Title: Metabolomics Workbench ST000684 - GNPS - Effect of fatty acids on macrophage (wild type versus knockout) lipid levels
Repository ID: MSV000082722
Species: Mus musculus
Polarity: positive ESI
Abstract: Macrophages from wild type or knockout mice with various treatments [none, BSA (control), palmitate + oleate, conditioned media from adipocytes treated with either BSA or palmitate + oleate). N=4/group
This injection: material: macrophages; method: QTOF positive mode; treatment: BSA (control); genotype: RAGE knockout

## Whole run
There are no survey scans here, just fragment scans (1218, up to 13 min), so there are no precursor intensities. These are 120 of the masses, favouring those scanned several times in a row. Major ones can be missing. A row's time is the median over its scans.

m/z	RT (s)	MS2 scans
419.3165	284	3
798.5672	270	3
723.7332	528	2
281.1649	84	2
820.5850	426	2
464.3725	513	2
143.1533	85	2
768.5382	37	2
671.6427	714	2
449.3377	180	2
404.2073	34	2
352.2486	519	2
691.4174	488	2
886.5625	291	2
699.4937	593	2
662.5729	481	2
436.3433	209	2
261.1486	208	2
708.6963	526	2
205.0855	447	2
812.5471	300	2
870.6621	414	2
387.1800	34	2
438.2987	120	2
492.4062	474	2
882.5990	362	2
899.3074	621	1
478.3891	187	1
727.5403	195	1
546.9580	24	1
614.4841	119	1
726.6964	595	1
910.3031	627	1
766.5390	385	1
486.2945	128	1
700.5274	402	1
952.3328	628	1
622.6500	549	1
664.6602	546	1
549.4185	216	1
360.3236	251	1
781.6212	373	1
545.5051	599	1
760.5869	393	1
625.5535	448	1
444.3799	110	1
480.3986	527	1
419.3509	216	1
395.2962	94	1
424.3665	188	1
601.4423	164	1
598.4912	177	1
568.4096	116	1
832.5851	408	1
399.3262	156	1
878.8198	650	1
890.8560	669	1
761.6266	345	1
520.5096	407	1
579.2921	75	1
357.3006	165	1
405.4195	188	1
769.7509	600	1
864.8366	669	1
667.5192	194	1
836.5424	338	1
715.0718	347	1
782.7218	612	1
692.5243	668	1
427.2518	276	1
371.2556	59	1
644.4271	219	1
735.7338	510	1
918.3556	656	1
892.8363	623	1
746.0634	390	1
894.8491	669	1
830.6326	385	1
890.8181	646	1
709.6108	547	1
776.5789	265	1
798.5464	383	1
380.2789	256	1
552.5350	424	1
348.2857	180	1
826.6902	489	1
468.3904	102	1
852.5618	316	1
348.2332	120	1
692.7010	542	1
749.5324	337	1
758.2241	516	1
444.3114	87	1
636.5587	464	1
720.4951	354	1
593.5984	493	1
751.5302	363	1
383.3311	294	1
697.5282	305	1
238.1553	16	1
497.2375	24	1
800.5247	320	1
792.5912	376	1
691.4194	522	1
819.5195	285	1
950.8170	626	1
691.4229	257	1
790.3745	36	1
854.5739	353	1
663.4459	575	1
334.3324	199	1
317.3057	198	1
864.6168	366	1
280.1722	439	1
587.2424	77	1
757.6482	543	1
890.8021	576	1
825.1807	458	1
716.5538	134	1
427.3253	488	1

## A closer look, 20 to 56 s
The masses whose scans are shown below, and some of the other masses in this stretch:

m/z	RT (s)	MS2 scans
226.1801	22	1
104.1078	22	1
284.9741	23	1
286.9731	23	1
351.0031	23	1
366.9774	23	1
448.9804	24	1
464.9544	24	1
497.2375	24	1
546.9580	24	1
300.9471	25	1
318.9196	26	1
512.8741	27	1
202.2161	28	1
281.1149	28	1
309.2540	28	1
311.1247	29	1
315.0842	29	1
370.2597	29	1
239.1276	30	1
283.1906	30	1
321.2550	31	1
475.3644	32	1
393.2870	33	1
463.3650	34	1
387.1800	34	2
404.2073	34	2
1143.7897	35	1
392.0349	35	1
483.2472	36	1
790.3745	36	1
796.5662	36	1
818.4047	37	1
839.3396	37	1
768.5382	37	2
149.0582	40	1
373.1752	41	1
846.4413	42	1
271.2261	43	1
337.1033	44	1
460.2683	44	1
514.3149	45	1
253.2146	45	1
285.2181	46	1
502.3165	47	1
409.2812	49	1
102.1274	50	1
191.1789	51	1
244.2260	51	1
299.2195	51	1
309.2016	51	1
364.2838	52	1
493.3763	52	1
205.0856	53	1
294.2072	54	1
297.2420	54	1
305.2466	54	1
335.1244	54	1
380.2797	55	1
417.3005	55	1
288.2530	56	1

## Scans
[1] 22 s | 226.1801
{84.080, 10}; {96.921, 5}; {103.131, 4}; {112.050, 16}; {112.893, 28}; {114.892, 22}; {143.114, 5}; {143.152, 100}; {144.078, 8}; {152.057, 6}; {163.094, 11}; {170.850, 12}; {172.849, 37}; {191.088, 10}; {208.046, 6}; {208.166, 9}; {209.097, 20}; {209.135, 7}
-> Tentative composition C13H24NO2+. Some main peaks are unassigned, so the spectrum may be mixed.

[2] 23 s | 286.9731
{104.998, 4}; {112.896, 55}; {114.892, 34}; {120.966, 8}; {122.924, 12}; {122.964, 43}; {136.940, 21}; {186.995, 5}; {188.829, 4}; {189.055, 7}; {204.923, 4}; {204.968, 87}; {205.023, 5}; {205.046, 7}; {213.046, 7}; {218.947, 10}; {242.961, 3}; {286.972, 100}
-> Reads as inorganic or metal-containing ion.

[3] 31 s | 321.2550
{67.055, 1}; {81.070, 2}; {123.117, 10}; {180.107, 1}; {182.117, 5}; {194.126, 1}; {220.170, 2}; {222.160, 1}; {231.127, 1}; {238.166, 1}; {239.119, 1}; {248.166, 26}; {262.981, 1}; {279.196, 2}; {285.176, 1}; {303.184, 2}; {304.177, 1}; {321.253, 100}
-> Likely formula C19H32N2O2 ([M+H]+, ion C19H33N2O2+).
Peak assignments: 81.070 C6H9+; 123.117 C9H15+; 182.117 C10H16NO2+; 220.170 C14H22NO+; 248.166 C15H22NO2+ (C4H11N lost); 321.253 C19H33N2O2+ precursor

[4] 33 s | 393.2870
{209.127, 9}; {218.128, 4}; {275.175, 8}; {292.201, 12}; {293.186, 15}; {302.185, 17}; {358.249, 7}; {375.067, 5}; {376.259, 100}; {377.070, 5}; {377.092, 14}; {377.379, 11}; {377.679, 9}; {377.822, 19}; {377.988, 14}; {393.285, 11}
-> Tentative composition C21H37N4O3+.
Peak assignments: 209.127 C11H17N2O2+; 218.128 C12H16N3O+; 275.175 C16H23N2O2+; 292.201 C16H26N3O2+; 293.186 C16H25N2O3+; 358.249 C21H32N3O2+ (H2O + NH3 lost); 376.259 C21H34N3O3+ (NH3 lost); 393.285 C21H37N4O3+ precursor

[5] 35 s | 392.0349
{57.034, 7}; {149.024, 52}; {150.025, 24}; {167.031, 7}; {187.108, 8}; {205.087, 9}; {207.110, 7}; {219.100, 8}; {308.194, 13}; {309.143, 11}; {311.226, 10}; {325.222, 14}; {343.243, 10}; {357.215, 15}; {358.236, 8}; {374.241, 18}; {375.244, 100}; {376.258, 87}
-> Small ions: 57.034 C3H5O+.

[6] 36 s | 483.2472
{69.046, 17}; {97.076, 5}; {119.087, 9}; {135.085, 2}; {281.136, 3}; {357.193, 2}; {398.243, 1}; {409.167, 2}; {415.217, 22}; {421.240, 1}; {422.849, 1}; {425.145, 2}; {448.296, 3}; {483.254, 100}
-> Small ions: 119.087 C9H11+, 97.076 C5H9N2+.

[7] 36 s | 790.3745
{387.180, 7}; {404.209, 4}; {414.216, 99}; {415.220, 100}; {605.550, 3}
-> Tentative composition C44H56NO12+. This ion alone may not settle the call.
Peak assignments: 387.180 C22H27O6+

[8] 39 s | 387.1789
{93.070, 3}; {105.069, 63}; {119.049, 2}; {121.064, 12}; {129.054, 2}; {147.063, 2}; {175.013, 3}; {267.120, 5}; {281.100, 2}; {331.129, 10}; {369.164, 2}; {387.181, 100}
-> [M+H]+ of C22H26O6; best candidate, uncertain: Cc1ccc(C2OC3COC(c4ccc(C)cc4)OC3C(C(O)CO)O2)cc1.
Peak assignments: 93.070 C7H9+; 105.069 C8H9+; 387.181 C22H27O6+ precursor
Possible structures for C22H26O6 [M+H]+ (probability): 0.50 Cc1ccc(C2OC3COC(c4ccc(C)cc4)OC3C(C(O)CO)O2)cc1; 0.05 Cc1ccc(C2OCC(C(O)C(O)C3COC(c4ccc(C)cc4)O3)O2)cc1; 0.45 none of these

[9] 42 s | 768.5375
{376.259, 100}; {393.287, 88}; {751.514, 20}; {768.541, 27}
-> Likely formula C21H33N3O3 ([2M+NH4]+, ion C42H70N7O6+). This ion alone may not settle the call.
Peak assignments: 376.259 C21H34N3O3+; 393.287 C21H37N4O3+; 751.514 C42H67N6O6+ (NH3 lost); 768.541 C42H70N7O6+ precursor

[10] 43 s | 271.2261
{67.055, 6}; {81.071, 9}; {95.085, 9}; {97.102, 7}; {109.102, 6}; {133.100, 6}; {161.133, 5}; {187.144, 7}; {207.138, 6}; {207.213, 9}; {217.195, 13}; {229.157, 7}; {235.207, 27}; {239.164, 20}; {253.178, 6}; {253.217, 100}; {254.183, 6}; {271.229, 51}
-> Likely formula C16H30O3 ([M+H]+, ion C16H31O3+).
Peak assignments: 67.055 C5H7+; 81.071 C6H9+; 95.085 C7H11+; 97.102 C7H13+; 109.102 C8H13+; 217.195 C16H25+ (3 H2O lost); 235.207 C16H27O+ (2 H2O lost); 253.217 C16H29O2+ (H2O lost); 271.229 C16H31O3+ precursor
Possible structures for C16H30O3 [M+H]+ (probability): 0.08 8-Oxohexadecanoic acid, CCCCCCCCC(=O)CCCCCCC(=O)O; 0.05 4-keto palmitic acid, CCCCCCCCCCCCC(=O)CCC(=O)O; 0.03 9-Oxohexadecanoic acid, CCCCCCCC(=O)CCCCCCCC(=O)O; 0.84 none of these

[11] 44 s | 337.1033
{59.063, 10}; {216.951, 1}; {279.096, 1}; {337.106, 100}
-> Tentative composition C18H18NaO5+. This ion alone may not settle the call.

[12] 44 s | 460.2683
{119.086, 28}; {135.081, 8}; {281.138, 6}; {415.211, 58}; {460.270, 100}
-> Tentative composition C26H38NO6+.
Peak assignments: 119.086 C9H11+; 135.081 C9H11O+; 281.138 C15H21O5+; 415.211 C24H31O6+ (C2H7N lost); 460.270 C26H38NO6+ precursor

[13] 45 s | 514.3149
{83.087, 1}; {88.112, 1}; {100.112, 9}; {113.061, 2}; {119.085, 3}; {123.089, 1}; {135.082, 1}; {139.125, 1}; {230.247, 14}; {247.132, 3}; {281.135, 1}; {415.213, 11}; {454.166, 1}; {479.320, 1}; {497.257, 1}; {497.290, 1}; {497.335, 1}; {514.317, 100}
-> Small ions: 119.085 C9H11+, 100.112 C6H14N+, 88.112 C5H14N+.

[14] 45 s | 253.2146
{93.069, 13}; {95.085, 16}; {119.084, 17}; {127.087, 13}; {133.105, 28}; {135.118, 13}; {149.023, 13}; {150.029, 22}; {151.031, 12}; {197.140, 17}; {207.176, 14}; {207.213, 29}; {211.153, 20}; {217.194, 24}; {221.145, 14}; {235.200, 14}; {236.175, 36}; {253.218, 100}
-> Mass differences fit 2 H2O to 217.194. Small ions: 95.085 C7H11+.

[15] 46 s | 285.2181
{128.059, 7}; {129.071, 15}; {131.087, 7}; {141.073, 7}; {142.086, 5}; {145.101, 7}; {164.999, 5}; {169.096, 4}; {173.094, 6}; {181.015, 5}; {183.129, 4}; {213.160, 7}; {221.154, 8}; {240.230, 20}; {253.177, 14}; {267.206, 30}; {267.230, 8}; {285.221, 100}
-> Mass differences fit H2O to 267.206.

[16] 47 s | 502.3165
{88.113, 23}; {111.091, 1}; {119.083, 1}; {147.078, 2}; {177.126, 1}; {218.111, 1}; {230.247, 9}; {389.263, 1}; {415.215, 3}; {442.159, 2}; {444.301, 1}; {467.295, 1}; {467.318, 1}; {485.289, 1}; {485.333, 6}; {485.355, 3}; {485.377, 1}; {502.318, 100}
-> Small ions: 111.091 C6H11N2+, 88.113 C5H14N+.

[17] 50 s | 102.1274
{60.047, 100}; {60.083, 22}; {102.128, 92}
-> Tentative composition C6H16N+.

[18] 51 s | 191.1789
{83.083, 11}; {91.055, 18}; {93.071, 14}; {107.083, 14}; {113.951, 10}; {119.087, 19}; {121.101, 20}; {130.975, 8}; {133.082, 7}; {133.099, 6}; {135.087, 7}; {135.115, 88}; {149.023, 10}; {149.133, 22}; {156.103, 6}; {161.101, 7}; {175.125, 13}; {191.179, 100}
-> The ion is C14H23+. A better scan would help confirm this.

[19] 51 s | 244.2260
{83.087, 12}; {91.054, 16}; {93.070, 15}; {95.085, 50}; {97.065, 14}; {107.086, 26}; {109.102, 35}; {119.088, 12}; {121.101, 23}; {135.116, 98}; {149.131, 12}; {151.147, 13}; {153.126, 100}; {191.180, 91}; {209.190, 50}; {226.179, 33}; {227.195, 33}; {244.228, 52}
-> The ion is C14H30NO2+.

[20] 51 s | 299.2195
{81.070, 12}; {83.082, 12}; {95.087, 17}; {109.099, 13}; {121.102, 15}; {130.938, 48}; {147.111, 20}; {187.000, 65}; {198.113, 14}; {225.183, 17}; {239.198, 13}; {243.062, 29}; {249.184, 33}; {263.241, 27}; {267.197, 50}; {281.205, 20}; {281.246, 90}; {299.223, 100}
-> Mass differences fit HCl to 263.241, C2H4O2 to 239.198. Small ions: 81.070 C6H9+.

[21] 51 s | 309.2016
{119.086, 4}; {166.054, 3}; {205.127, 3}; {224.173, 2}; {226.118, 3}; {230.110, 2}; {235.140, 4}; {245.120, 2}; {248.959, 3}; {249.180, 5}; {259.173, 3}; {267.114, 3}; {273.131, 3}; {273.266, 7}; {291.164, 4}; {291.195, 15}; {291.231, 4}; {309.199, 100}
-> Mass differences fit C2H4O2 to 249.180. Small ions: 119.086 C9H11+.

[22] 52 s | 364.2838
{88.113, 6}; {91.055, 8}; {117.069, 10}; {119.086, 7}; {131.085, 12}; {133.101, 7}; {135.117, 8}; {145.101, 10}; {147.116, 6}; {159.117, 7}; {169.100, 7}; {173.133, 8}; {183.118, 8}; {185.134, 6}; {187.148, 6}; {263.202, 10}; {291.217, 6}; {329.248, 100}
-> Tentative composition C22H38NO3+. A better scan would help confirm this.
Peak assignments: 117.069 C9H9+; 119.086 C9H11+; 131.085 C10H11+; 133.101 C10H13+; 135.117 C10H15+; 145.101 C11H13+; 147.116 C11H15+; 159.117 C12H15+; 169.100 C13H13+; 173.133 C13H17+; 183.118 C14H15+; 187.148 C14H19+; 263.202 C17H27O2+; 329.248 C22H33O2+ (H2O + NH3 lost)

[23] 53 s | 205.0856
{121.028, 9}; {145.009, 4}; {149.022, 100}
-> [M+H-H2O]+ of C12H14O4; best candidate, uncertain: Monobutyl phthalate, CCCCOC(=O)c1ccccc1C(=O)O. A better scan would help confirm this.
Peak assignments: 121.028 C7H5O2+ (C5H8O lost); 149.022 C8H5O3+ (C4H8 lost)
Possible structures for C12H14O4 [M+H-H2O]+ (probability): 0.63 Monobutyl phthalate, CCCCOC(=O)c1ccccc1C(=O)O; 0.37 none of these

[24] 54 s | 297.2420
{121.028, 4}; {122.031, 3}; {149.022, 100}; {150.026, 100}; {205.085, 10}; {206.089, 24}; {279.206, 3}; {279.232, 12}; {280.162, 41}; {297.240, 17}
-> Tentative composition C18H33O3+. The call may need more than this one scan. Some main peaks are unassigned, so the spectrum may be mixed.

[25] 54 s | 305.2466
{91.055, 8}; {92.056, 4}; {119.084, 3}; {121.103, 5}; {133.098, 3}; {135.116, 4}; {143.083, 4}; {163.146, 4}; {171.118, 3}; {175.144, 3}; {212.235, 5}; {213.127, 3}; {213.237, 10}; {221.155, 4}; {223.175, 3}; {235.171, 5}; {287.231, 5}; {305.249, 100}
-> The ion is C20H33O2+.

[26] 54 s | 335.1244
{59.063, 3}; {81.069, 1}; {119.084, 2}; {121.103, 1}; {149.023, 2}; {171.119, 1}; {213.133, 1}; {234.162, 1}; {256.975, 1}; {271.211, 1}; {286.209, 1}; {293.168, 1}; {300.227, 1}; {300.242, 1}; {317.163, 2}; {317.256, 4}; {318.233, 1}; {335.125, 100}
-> The ion is C19H20NaO4+. This ion alone may not settle the call.

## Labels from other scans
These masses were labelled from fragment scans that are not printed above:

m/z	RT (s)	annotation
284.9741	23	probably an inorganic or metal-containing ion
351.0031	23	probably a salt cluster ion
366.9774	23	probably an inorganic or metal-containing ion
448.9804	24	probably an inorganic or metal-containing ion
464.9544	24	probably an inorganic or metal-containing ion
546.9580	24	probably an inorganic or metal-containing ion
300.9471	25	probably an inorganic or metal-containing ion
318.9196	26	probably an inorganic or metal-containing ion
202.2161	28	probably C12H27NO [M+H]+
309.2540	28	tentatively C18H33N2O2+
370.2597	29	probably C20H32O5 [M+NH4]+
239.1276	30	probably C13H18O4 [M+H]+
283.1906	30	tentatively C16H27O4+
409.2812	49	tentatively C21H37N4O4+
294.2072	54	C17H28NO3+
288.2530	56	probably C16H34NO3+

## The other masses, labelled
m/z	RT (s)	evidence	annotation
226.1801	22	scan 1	tentatively C13H24NO2+ (the spectrum may be mixed)
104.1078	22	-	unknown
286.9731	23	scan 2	probably an inorganic or metal-containing ion
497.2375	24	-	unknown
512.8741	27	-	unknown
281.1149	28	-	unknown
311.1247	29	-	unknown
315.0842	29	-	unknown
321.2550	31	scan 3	probably C19H32N2O2 [M+H]+
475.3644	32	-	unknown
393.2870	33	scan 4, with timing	probably [M+NH4]+ of the molecule that gives 768.5382 (C21H33N3O3)
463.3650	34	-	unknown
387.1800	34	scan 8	tentatively Cc1ccc(C2OC3COC(c4ccc(C)cc4)OC3C(C(O)CO)O2)cc1, C22H26O6 [M+H]+
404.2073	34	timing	probably [M+NH4]+ of the molecule that gives 387.1800 (C22H26O6)
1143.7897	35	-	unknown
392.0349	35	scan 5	unknown
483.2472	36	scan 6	unknown
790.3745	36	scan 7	tentatively C44H56NO12+
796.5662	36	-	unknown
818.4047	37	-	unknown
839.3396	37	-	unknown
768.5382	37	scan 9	probably C21H33N3O3 [2M+NH4]+
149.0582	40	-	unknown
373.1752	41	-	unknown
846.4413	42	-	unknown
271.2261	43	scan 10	probably C16H30O3 [M+H]+
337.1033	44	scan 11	tentatively C18H18NaO5+
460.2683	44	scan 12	tentatively C26H38NO6+
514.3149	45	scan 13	unknown
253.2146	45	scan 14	unknown
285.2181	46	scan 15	unknown
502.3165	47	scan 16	unknown
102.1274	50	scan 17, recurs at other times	tentatively C6H16N+ (perhaps background, or a peak's tail)
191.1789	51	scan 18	probably C14H23+
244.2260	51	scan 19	probably C14H30NO2+
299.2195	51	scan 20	unknown
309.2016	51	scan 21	unknown
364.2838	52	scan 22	tentatively C22H38NO3+
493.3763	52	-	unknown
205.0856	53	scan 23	tentatively Monobutyl phthalate, C12H14O4 [M+H-H2O]+, usually a lab contaminant
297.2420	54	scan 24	tentatively C18H33O3+ (the spectrum may be mixed)
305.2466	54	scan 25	probably C20H33O2+
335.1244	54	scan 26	probably C19H20NaO4+
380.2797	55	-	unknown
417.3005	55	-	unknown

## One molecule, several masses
- At 34 s, 2 masses probably come from one molecule, tentatively Cc1ccc(C2OC3COC(c4ccc(C)cc4)OC3C(C(O)CO)O2)cc1 (C22H26O6): 387.1800 [M+H]+ and 404.2073 [M+NH4]+.
- At 37 s, 2 masses probably come from one molecule, C21H33N3O3: 768.5382 [2M+NH4]+ and 393.2870 [M+NH4]+.